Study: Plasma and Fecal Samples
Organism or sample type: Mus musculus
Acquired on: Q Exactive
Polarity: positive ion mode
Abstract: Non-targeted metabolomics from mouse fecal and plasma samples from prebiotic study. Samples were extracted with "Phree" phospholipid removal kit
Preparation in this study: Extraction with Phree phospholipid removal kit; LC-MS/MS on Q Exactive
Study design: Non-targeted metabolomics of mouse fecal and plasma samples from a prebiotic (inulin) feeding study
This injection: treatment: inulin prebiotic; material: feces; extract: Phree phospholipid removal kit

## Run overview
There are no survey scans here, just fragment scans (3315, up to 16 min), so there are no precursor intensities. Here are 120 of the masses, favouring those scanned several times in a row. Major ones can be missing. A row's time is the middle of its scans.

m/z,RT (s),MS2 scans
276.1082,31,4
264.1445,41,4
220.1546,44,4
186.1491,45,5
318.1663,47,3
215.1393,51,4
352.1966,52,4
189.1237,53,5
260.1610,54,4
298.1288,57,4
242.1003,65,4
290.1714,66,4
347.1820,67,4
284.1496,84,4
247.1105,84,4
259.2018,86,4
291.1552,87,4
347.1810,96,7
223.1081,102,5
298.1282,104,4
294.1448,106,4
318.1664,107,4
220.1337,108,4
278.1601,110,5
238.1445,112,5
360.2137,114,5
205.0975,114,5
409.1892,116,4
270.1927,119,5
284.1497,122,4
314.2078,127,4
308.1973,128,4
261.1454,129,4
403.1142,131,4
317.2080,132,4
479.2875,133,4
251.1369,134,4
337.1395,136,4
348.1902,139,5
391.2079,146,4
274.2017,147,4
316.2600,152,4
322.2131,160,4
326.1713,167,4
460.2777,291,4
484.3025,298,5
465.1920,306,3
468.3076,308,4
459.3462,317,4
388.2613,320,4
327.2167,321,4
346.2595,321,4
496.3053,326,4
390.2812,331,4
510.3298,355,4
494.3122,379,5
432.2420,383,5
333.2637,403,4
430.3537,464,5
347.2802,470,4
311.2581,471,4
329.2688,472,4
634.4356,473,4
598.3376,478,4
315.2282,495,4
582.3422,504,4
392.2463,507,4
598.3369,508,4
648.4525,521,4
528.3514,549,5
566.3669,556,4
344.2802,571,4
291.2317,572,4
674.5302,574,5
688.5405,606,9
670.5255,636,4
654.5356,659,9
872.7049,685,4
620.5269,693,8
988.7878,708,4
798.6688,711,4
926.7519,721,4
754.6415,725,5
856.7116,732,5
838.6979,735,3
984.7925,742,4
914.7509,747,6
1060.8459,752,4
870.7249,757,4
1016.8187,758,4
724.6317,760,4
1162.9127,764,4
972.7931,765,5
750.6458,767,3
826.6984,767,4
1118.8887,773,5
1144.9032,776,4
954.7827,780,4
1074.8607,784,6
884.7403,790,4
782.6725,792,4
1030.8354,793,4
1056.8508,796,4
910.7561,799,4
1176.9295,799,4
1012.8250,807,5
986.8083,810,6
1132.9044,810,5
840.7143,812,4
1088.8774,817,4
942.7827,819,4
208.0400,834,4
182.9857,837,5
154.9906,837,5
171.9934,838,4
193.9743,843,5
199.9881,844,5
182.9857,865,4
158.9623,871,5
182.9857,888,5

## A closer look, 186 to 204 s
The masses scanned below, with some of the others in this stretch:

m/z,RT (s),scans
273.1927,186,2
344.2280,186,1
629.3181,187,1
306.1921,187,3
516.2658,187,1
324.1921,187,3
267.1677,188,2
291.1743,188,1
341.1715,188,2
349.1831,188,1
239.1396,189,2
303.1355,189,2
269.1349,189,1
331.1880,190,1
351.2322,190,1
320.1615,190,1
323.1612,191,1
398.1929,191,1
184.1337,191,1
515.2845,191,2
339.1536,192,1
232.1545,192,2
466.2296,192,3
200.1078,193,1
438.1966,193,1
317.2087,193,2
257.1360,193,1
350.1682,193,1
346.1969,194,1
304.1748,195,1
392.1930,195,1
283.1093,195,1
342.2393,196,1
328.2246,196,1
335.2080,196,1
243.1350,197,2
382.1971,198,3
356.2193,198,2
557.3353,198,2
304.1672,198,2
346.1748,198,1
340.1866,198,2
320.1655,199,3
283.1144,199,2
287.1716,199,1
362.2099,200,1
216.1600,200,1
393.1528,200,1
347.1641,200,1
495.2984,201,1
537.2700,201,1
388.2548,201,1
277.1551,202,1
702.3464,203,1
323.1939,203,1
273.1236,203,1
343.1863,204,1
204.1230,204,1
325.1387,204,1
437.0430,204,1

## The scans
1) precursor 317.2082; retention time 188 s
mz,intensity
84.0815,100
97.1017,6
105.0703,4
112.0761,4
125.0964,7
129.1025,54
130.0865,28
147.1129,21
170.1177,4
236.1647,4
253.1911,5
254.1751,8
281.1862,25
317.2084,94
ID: Ion C15H29N2O5+, likely [M+H]+ of C15H28N2O5; structure open. Estimated probability 0.86.
Chance of each structure for C15H28N2O5 [M+H]+: 9-[[(1S)-5-amino-1-carboxypentyl]amino]-9-oxononanoic acid, NCCCCC(NC(=O)CCCCCCCC(=O)O)C(=O)O (in silico) 0.17 | 9-[[(5S)-5-amino-5-carboxypentyl]amino]-9-oxononanoic acid, NC(CCCCNC(=O)CCCCCCCC(=O)O)C(=O)O 0.05 | none of these 0.78
Peaks: 84.0815 C5H10N+ | 97.1017 C7H13+ | 105.0703 C8H9+ | 125.0964 C8H13O+ | 129.1025 C6H13N2O+ | 130.0865 C6H12NO2+ | 147.1129 C6H15N2O2+ | 253.1911 C14H25N2O2+ (loss of CH2O2 + H2O) | 254.1751 C14H24NO3+ (loss of CH5NO2) | 281.1862 C15H25N2O3+ (loss of 2 H2O) | 317.2084 precursor

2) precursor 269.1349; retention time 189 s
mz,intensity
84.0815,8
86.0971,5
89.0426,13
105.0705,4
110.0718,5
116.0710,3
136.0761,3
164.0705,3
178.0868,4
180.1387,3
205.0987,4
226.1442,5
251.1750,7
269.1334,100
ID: Fragments with one fitting formula: 116.0710 C5H10NO2+, 110.0718 C5H8N3+, 105.0705 C8H9+. Possible markers: 110.0718 (histidine immonium).

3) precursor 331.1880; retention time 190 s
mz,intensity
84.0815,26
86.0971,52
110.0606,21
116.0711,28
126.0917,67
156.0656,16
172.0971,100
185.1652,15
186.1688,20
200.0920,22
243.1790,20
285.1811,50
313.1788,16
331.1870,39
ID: Ion formula probably C15H27N2O6+. Estimated probability 0.53.
Peaks: 84.0815 C5H10N+ | 86.0971 C5H12N+ | 110.0606 C6H8NO+ | 116.0711 C5H10NO2+ | 126.0917 C7H12NO+ | 156.0656 C7H10NO3+ | 172.0971 C8H14NO3+ | 185.1652 C10H21N2O+ | 200.0920 C9H14NO4+ | 285.1811 C14H25N2O4+ (loss of CH2O2) | 331.1870 precursor

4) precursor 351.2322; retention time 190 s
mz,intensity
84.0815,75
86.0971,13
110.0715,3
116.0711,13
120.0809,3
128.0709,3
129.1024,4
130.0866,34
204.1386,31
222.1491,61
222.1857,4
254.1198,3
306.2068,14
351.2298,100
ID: Fragments with one fitting formula: 130.0866 C6H12NO2+, 129.1024 C6H13N2O+, 116.0711 C5H10NO2+, 86.0971 C5H12N+, 84.0815 C5H10N+. Possible markers: 86.0971 (leucine or isoleucine immonium), 84.0815 (lysine or pipecolate immonium).

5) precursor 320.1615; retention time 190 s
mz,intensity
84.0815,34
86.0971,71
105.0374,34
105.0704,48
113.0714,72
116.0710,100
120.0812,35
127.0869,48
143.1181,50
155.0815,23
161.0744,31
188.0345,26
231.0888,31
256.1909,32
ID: Ion C16H22N3O4+, likely [M+H]+ of C16H21N3O4; structure open. This scan alone may not settle the call. Estimated probability 0.80.
Chance of each structure for C16H21N3O4 [M+H]+: Gly-Phe-Pro, NCC(=O)NC(Cc1ccccc1)C(=O)N1CCCC1C(=O)O 0.33 | Phe-Gly-Pro, NC(Cc1ccccc1)C(=O)NCC(=O)N1CCCC1C(=O)O 0.07 | none of these 0.60
Peaks: 84.0815 C5H10N+ | 86.0971 C5H12N+ | 105.0704 C8H9+ | 113.0714 C5H9N2O+ | 116.0710 C5H10NO2+ | 120.0812 C8H10N+ | 127.0869 C6H11N2O+ | 143.1181 C7H15N2O+ | 155.0815 C7H11N2O2+ | 188.0345 C10H6NO3+ | 231.0888 C13H13NO3+•

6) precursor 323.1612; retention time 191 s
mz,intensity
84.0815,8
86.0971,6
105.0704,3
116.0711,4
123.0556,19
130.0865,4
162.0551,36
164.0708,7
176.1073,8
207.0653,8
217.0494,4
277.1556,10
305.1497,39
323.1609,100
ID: Ion formula probably C16H23N2O5+. Estimated probability 0.74.
Peaks: 84.0815 C5H10N+ | 86.0971 C5H12N+ | 105.0704 C8H9+ | 116.0711 C5H10NO2+ | 123.0556 C6H7N2O+ | 130.0865 C6H12NO2+ | 162.0551 C9H8NO2+ | 164.0708 C9H10NO2+ | 176.1073 C11H14NO+ | 207.0653 C11H11O4+ | 277.1556 C15H21N2O3+ (loss of CH2O2) | 305.1497 C16H21N2O4+ (loss of H2O) | 323.1609 precursor

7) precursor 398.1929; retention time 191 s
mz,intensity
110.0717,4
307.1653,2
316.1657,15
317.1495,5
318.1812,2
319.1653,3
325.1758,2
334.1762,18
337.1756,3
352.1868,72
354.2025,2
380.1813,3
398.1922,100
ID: Ion formula probably C18H28N3O7+. Estimated probability 0.64.
Peaks: 110.0717 C5H8N3+ | 316.1657 C17H22N3O3+ | 317.1495 C17H21N2O4+ | 319.1653 C17H23N2O4+ (loss of CH5NO3) | 334.1762 C17H24N3O4+ (loss of CH2O2 + H2O) | 337.1756 C17H25N2O5+ (loss of CH3NO2) | 352.1868 C17H26N3O5+ (loss of CH2O2) | 398.1922 precursor

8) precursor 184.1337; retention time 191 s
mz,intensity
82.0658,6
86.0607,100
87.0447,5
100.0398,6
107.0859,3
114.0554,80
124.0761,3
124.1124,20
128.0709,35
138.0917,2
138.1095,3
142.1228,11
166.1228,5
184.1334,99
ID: Ion formula C10H18NO2+; adduct and structure open. Estimated probability 0.99.
Peaks: 82.0658 C5H8N+ | 86.0607 C4H8NO+ (loss of C6H10O) | 87.0447 C4H7O2+ (loss of C6H11N) | 100.0398 C4H6NO2+ (loss of C6H12) | 114.0554 C5H8NO2+ (loss of C5H10) | 124.1124 C8H14N+ (loss of C2H4O2) | 128.0709 C6H10NO2+ (loss of C4H8) | 142.1228 C8H16NO+ (loss of C2H2O) | 166.1228 C10H16NO+ (loss of H2O) | 184.1334 precursor

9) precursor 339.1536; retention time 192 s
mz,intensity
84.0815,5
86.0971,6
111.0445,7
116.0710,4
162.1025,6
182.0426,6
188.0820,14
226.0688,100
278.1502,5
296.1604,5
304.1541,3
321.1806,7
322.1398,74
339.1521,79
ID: Fragments with one fitting formula: 162.1025 C9H12N3+, 111.0445 C6H7O2+, 86.0971 C5H12N+, 84.0815 C5H10N+.

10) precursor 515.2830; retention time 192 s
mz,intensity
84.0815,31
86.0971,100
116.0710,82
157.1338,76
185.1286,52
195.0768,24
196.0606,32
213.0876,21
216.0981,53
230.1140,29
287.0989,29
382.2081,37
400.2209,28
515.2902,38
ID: Ion C22H39N6O8+, likely [M+H]+ of C22H38N6O8; structure open. Estimated probability 0.91. Class: Polypeptides.
Chance of each structure for C22H38N6O8 [M+H]+: CC(C)CC(NC(=O)C(C)N)C(=O)NC(C(=O)NC(CC(N)=O)C(=O)N1CCCC1C(=O)O)C(C)O (in silico) 0.17 | none of these 0.83
Peaks: 84.0815 C5H10N+ | 86.0971 C5H12N+ | 116.0710 C5H10NO2+ | 157.1338 C8H17N2O+ | 185.1286 C9H17N2O2+ | 195.0768 C9H11N2O3+ | 196.0606 C9H10NO4+ | 213.0876 C9H13N2O4+ | 216.0981 C8H14N3O4+ | 230.1140 C9H16N3O4+ | 287.0989 C10H15N4O6+ | 382.2081 C17H28N5O5+ | 400.2209 C17H30N5O6+

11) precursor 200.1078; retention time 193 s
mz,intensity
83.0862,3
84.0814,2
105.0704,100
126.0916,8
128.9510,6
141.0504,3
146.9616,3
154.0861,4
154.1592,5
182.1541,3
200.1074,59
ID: Ion formula C13H14NO+; adduct and structure open. Estimated probability 0.98.
Chance of each structure for C13H14NO [M]+: 1-(2-phenylethyl)pyridin-1-ium-3-ol, Oc1ccc[n+](CCc2ccccc2)c1 0.14 | 1-[(3-methylphenyl)methyl]pyridin-1-ium-3-ol, Cc1cccc(C[n+]2cccc(O)c2)c1 0.14 | 1-[(2-methylphenyl)methyl]pyridin-1-ium-3-ol, Cc1ccccc1C[n+]1cccc(O)c1 0.04 | none of these 0.68
Peaks: 105.0704 C8H9+ (loss of C5H5NO) | 200.1074 precursor

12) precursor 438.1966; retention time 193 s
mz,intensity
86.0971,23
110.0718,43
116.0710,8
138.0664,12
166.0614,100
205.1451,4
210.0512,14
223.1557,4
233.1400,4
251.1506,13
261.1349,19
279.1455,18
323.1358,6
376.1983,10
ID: Ion C19H28N5O7+, likely [M+H]+ of C19H27N5O7; structure open. Estimated probability 0.86.
Peaks: 86.0971 C5H12N+ | 110.0718 C5H8N3+ | 116.0710 C5H10NO2+ | 138.0664 C6H8N3O+ | 166.0614 C7H8N3O2+ | 210.0512 C8H8N3O4+ | 223.1557 C11H19N4O+ | 323.1358 C14H19N4O5+ | 376.1983 C18H26N5O4+ (loss of CH2O3)

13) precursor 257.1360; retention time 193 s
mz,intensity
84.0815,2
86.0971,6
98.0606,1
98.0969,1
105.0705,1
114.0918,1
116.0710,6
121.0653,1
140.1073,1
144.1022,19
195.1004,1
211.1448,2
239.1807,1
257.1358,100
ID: Fragments with one fitting formula: 140.1073 C8H14NO+, 105.0705 C8H9+, 98.0969 C6H12N+, 86.0971 C5H12N+, 84.0815 C5H10N+. Possible markers: 86.0971 (leucine or isoleucine immonium).

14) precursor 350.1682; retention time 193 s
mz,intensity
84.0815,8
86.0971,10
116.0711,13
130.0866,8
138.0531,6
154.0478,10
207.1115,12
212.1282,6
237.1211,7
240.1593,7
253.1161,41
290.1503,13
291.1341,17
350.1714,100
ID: Ion formula probably C15H25N3NaO5+. This scan alone may not settle the call. Estimated probability 0.59.
Peaks: 84.0815 C5H10N+ | 86.0971 C5H12N+ | 116.0711 C5H10NO2+ | 130.0866 C6H12NO2+ | 138.0531 C5H9NNaO2+ | 154.0478 C5H9NNaO3+ | 207.1115 C9H16N2NaO2+ | 212.1282 C11H18NO3+ | 237.1211 C10H18N2NaO3+ | 240.1593 C13H22NO3+ | 253.1161 C10H18N2NaO4+ (loss of C5H7NO) | 290.1503 C15H20N3O3+ | 291.1341 C15H19N2O4+ | 350.1714 precursor

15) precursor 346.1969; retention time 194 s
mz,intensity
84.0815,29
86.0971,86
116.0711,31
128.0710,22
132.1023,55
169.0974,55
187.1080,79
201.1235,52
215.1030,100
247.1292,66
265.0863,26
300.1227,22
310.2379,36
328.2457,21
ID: Ion formula probably C15H28N3O6+. Estimated probability 0.80.
Chance of each structure for C15H27N3O6 [M+H]+: Leu-Asp-Val, CC(C)CC(N)C(=O)NC(CC(=O)O)C(=O)NC(C(=O)O)C(C)C 0.14 | Val-Asp-Ile, CCC(C)C(NC(=O)C(CC(=O)O)NC(=O)C(N)C(C)C)C(=O)O 0.10 | Val-Asp-Leu, CC(C)CC(NC(=O)C(CC(=O)O)NC(=O)C(N)C(C)C)C(=O)O 0.08 | Asp-Val-Ile, CCC(C)C(NC(=O)C(NC(=O)C(N)CC(=O)O)C(C)C)C(=O)O 0.06 | none of these 0.62
Peaks: 84.0815 C5H10N+ | 86.0971 C5H12N+ | 116.0711 C5H10NO2+ | 128.0710 C6H10NO2+ | 132.1023 C6H14NO2+ | 169.0974 C8H13N2O2+ | 187.1080 C8H15N2O3+ | 201.1235 C9H17N2O3+ | 215.1030 C9H15N2O4+ | 247.1292 C10H19N2O5+ (loss of C5H9NO)

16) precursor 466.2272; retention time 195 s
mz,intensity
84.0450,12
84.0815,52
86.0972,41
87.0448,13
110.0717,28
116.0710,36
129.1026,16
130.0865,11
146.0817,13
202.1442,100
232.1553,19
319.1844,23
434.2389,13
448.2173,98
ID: Mass differences fit H2O to 448.2173. Fragments with one fitting formula: 146.0817 C6H12NO3+, 130.0865 C6H12NO2+, 129.1026 C6H13N2O+, 116.0710 C5H10NO2+, 110.0717 C5H8N3+, 87.0448 C4H7O2+, 86.0972 C5H12N+, 84.0815 C5H10N+, 84.0450 C4H6NO+. Possible markers: 110.0717 (histidine immonium), 86.0972 (leucine or isoleucine immonium), 84.0815 (lysine or pipecolate immonium).

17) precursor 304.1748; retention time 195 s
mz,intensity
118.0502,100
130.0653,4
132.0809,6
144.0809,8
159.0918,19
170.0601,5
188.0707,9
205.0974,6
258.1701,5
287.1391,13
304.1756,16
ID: Ion C14H26NO6+, likely [M+H]+ of C14H25NO6; structure open. This scan alone may not settle the call. Estimated probability 0.70.
Peaks: 118.0502 C4H8NO3+ | 132.0809 C9H10N+ | 144.0809 C10H10N+ | 188.0707 C11H10NO2+ | 258.1701 C13H24NO4+ (loss of CH2O2) | 304.1756 precursor

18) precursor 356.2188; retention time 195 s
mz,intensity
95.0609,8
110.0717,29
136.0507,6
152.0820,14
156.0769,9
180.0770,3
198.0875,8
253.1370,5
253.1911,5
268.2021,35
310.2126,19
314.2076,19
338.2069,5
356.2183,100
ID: [M+H]+ of C17H29N3O5; best candidate, uncertain: N(alpha)-acetyl-N(tele)-(1,4-dihydroxynonan-3-yl)-histidine, CCCCCC(O)C(CCO)n1cnc(CC(NC(C)=O)C(=O)O)c1. Estimated probability 0.53.
Chance of each structure for C17H29N3O5 [M+H]+: N(alpha)-acetyl-N(tele)-(1,4-dihydroxynonan-3-yl)-histidine, CCCCCC(O)C(CCO)n1cnc(CC(NC(C)=O)C(=O)O)c1 0.53 | none of these 0.47
Peaks: 95.0609 C5H7N2+ | 110.0717 C5H8N3+ | 136.0507 C6H6N3O+ | 152.0820 C7H10N3O+ | 156.0769 C6H10N3O2+ | 180.0770 C8H10N3O2+ | 198.0875 C8H12N3O3+ | 253.1911 C14H25N2O2+ | 268.2021 C14H26N3O2+ (loss of C3H4O3) | 310.2126 C16H28N3O3+ (loss of CH2O2) | 314.2076 C15H28N3O4+ (loss of C2H2O) | 338.2069 C17H28N3O4+ (loss of H2O) | 356.2183 precursor

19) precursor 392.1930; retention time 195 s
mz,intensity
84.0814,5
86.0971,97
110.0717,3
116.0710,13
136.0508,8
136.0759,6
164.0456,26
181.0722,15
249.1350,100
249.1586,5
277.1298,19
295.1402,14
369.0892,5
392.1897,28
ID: Fragments with one fitting formula: 136.0759 C8H10NO+, 116.0710 C5H10NO2+, 86.0971 C5H12N+. Possible markers: 86.0971 (leucine or isoleucine immonium).

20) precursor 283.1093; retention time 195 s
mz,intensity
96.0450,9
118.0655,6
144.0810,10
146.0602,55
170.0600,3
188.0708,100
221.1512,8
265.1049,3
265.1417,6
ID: Ion formula C16H15N2O3+; adduct and structure open. Estimated probability 0.94.
Chance of each structure for C16H15N2O3 [M]+: O=C(O)C(Cc1c[nH]c2ccccc12)[n+]1cccc(O)c1 (in silico) 0.23 | none of these 0.77
Peaks: 96.0450 C5H6NO+ | 118.0655 C8H8N+ | 144.0810 C10H10N+ | 146.0602 C9H8NO+ | 188.0708 C11H10NO2+ (loss of C5H5NO)

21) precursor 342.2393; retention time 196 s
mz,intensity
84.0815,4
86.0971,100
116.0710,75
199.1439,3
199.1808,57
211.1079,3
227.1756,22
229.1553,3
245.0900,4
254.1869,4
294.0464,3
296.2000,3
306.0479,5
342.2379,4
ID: [M+H]+ of C17H31N3O4; a weak lead is Ile-Ile-Pro, CCC(C)C(N)C(=O)NC(C(=O)N1CCCC1C(=O)O)C(C)CC or something close to it. Estimated probability 0.52. Class: Carboxylic acids and derivatives.
Chance of each structure for C17H31N3O4 [M+H]+: Ile-Ile-Pro, CCC(C)C(N)C(=O)NC(C(=O)N1CCCC1C(=O)O)C(C)CC 0.25 | Ile-Leu-Pro, CCC(C)C(N)C(=O)NC(CC(C)C)C(=O)N1CCCC1C(=O)O 0.08 | Leu-Ile-Pro, CCC(C)C(NC(=O)C(N)CC(C)C)C(=O)N1CCCC1C(=O)O 0.05 | Leu-Leu-Pro, CC(C)CC(N)C(=O)NC(CC(C)C)C(=O)N1CCCC1C(=O)O 0.05 | none of these 0.57
Peaks: 84.0815 C5H10N+ | 86.0971 C5H12N+ | 116.0710 C5H10NO2+ | 199.1808 C11H23N2O+ | 227.1756 C12H23N2O2+ | 254.1869 C13H24N3O2+ (loss of C4H8O2) | 342.2379 precursor

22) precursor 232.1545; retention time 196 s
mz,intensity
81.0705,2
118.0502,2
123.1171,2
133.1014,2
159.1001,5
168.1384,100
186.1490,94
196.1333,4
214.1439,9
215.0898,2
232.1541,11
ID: Ion formula C11H22NO4+; adduct and structure open. Estimated probability 1.00.
Peaks: 168.1384 C10H18NO+ (loss of CH2O2 + H2O) | 186.1490 C10H20NO2+ (loss of CH2O2) | 214.1439 C11H20NO3+ (loss of H2O) | 232.1541 precursor

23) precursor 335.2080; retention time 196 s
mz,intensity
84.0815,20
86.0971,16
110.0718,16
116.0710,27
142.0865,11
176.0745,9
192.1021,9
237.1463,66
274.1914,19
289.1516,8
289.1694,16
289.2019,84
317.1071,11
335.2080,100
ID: Mass differences fit CH2O2 to 289.2019. Fragments with one fitting formula: 142.0865 C7H12NO2+, 116.0710 C5H10NO2+, 110.0718 C5H8N3+, 86.0971 C5H12N+, 84.0815 C5H10N+. Possible markers: 110.0718 (histidine immonium), 86.0971 (leucine or isoleucine immonium), 84.0815 (lysine or pipecolate immonium).

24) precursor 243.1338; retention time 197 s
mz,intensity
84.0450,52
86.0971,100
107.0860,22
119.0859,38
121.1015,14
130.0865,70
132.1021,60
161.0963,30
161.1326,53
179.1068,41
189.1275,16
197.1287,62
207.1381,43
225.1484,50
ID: Ion C11H19N2O4+, likely [M+H]+ of C11H18N2O4; structure open. Estimated probability 0.75.
Chance of each structure for C11H18N2O4 [M+H]+: Pyroglutamylleucine, CC(C)CC(NC(=O)C1CCC(=O)N1)C(=O)O 0.20 | PyroglutamylIsoleucine, CCC(C)C(NC(=O)C1CCC(=O)N1)C(=O)O 0.10 | none of these 0.70
Peaks: 84.0450 C4H6NO+ | 86.0971 C5H12N+ | 107.0860 C8H11+ | 119.0859 C9H11+ | 121.1015 C9H13+ | 130.0865 C6H12NO2+ | 132.1021 C6H14NO2+ | 197.1287 C10H17N2O2+ (loss of CH2O2)

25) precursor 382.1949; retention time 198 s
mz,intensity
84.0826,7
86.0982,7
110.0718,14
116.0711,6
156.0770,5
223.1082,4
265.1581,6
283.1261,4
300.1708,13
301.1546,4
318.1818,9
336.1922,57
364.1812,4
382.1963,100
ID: Fragments with one fitting formula: 156.0770 C6H10N3O2+, 116.0711 C5H10NO2+, 110.0718 C5H8N3+. Possible markers: 110.0718 (histidine immonium).

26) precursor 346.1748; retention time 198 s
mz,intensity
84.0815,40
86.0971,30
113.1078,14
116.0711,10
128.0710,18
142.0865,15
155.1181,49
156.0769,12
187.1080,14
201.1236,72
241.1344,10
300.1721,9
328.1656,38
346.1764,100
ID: Ion formula probably C18H24N3O4+. Estimated probability 0.70.
Chance of each structure for C18H23N3O4 [M+H]+: CC(=O)NC(CCCCNCC(=O)c1c[nH]c2ccccc12)C(=O)O (in silico) 0.16 | none of these 0.84
Peaks: 84.0815 C5H10N+ | 86.0971 C5H12N+ | 113.1078 C6H13N2+ | 116.0711 C5H10NO2+ | 128.0710 C6H10NO2+ | 142.0865 C7H12NO2+ | 155.1181 C8H15N2O+ | 156.0769 C6H10N3O2+ | 187.1080 C8H15N2O3+ | 201.1236 C9H17N2O3+ | 241.1344 C15H17N2O+ | 300.1721 C17H22N3O2+ (loss of CH2O2) | 328.1656 C18H22N3O3+ (loss of H2O) | 346.1764 precursor

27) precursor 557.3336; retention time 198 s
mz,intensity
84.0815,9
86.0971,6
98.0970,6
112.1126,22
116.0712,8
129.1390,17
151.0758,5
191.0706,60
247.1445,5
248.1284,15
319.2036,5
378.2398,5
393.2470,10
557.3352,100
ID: Ion formula probably C30H45N4O6+. Estimated probability 0.56.
Peaks: 84.0815 C5H10N+ | 86.0971 C5H12N+ | 98.0970 C6H12N+ | 112.1126 C7H14N+ | 116.0712 C5H10NO2+ | 129.1390 C7H17N2+ | 151.0758 C9H11O2+ | 191.0706 C11H11O3+ | 247.1445 C14H19N2O2+ | 248.1284 C14H18NO3+ | 319.2036 C18H27N2O3+ | 378.2398 C20H32N3O4+ | 393.2470 C29H31N+• | 557.3352 precursor

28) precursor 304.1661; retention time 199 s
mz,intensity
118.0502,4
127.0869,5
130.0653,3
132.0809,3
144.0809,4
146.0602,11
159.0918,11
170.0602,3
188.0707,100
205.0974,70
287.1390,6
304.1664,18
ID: [M+H]+ of C16H21N3O3; probably Val-trp, CC(C)C(N)C(=O)NC(Cc1c[nH]c2ccccc12)C(=O)O or a near isomer. Estimated probability 0.74. Class: Carboxylic acids and derivatives.
Chance of each structure for C16H21N3O3 [M+H]+: Val-trp, CC(C)C(N)C(=O)NC(Cc1c[nH]c2ccccc12)C(=O)O 0.24 | tryptophylvaline, CC(C)C(NC(=O)C(N)Cc1c[nH]c2ccccc12)C(=O)O 0.09 | none of these 0.67
Peaks: 127.0869 C6H11N2O+ | 144.0809 C10H10N+ | 146.0602 C9H8NO+ | 159.0918 C10H11N2+ | 188.0707 C11H10NO2+ | 205.0974 C11H13N2O2+ (loss of C5H9NO) | 287.1390 C16H19N2O3+ (loss of NH3) | 304.1664 precursor

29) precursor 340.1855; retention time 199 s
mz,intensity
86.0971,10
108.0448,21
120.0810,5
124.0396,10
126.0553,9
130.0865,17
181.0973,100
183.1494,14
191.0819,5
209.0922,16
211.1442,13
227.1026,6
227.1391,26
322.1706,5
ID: Ion C16H26N3O5+, likely [M+H]+ of C16H25N3O5; structure open. Estimated probability 0.76.
Peaks: 86.0971 C5H12N+ | 108.0448 C6H6NO+ | 120.0810 C8H10N+ | 124.0396 C6H6NO2+ | 126.0553 C6H8NO2+ | 130.0865 C6H12NO2+ | 181.0973 C9H13N2O2+ | 183.1494 C10H19N2O+ | 191.0819 C10H11N2O2+ | 209.0922 C10H13N2O3+ | 211.1442 C11H19N2O2+ | 227.1026 C10H15N2O4+ | 227.1391 C11H19N2O3+

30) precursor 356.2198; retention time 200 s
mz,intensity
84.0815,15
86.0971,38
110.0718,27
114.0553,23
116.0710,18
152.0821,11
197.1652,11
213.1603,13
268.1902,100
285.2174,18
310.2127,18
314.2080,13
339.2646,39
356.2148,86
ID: Fragments with one fitting formula: 152.0821 C7H10N3O+, 116.0710 C5H10NO2+, 114.0553 C5H8NO2+, 110.0718 C5H8N3+, 86.0971 C5H12N+, 84.0815 C5H10N+. Possible markers: 110.0718 (histidine immonium), 86.0971 (leucine or isoleucine immonium).

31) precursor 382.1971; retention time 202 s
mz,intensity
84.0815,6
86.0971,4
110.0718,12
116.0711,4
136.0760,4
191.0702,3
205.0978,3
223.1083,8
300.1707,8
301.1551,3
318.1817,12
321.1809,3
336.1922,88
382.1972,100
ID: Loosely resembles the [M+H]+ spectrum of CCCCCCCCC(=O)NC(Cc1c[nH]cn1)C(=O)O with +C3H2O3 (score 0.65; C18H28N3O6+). Formula candidates: C18H28N3O6+ 0.88. If right, neutral C18H27N3O6, [M+H]+. Assuming C18H28N3O6+: assigned ions: 336.1922 C17H26N3O4+, 318.1817 C17H24N3O3+, 300.1707 C17H22N3O2+, 223.1083 C11H15N2O3+, 136.0760 C8H10NO+, 116.0711 C5H10NO2+, 110.0718 C5H8N3+, 86.0971 C5H12N+, 84.0815 C5H10N+. Mass differences fit CH2O2 to 336.1922, CH2O2 + H2O to 318.1817.

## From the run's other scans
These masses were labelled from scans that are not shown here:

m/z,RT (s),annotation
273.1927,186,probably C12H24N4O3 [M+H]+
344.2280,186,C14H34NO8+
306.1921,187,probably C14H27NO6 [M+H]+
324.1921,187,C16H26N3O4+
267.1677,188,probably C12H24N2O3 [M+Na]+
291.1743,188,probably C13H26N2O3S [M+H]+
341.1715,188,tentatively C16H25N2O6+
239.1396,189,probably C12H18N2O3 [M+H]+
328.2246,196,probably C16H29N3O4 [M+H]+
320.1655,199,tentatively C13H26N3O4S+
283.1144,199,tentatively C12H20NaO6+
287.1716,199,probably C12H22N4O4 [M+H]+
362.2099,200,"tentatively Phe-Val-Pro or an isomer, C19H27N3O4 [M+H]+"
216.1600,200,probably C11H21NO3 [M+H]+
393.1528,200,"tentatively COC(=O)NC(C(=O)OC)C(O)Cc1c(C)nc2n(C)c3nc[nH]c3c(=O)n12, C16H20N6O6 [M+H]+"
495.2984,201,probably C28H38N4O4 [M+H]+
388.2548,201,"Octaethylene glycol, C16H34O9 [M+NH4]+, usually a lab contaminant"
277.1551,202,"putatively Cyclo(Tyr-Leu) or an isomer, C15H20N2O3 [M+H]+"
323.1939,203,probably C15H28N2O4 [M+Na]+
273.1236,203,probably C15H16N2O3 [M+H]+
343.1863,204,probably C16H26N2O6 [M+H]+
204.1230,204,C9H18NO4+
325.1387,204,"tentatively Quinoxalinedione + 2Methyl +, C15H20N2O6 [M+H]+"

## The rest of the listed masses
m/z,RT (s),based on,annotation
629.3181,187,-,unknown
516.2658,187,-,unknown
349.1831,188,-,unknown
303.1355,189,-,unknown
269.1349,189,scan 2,unknown
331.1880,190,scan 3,tentatively C15H27N2O6+
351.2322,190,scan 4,unknown
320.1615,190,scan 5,probably C16H21N3O4 [M+H]+
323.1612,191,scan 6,tentatively C16H23N2O5+
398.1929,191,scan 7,tentatively C18H28N3O7+
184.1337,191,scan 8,C10H18NO2+
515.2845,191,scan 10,probably C22H38N6O8 [M+H]+
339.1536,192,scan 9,unknown
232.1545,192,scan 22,C11H22NO4+
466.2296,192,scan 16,unknown
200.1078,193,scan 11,C13H14NO+
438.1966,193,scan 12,probably C19H27N5O7 [M+H]+
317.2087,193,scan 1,probably C15H28N2O5 [M+H]+
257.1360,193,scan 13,unknown
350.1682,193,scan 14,tentatively C15H25N3NaO5+
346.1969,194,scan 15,tentatively C15H28N3O6+
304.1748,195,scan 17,probably C14H25NO6 [M+H]+
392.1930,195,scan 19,unknown
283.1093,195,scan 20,C16H15N2O3+
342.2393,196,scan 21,"tentatively Ile-Ile-Pro or an isomer, C17H31N3O4 [M+H]+"
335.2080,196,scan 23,unknown
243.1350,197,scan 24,probably C11H18N2O4 [M+H]+
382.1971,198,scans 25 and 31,unknown
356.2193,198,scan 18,"tentatively N(alpha)-acetyl-N(tele)-(1,4-dihydroxynonan-3-yl)-histidine, C17H29N3O5 [M+H]+"
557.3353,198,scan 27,tentatively C30H45N4O6+
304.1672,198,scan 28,"likely Val-trp or an isomer, C16H21N3O3 [M+H]+"
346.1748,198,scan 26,tentatively C18H24N3O4+
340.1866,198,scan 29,probably C16H25N3O5 [M+H]+
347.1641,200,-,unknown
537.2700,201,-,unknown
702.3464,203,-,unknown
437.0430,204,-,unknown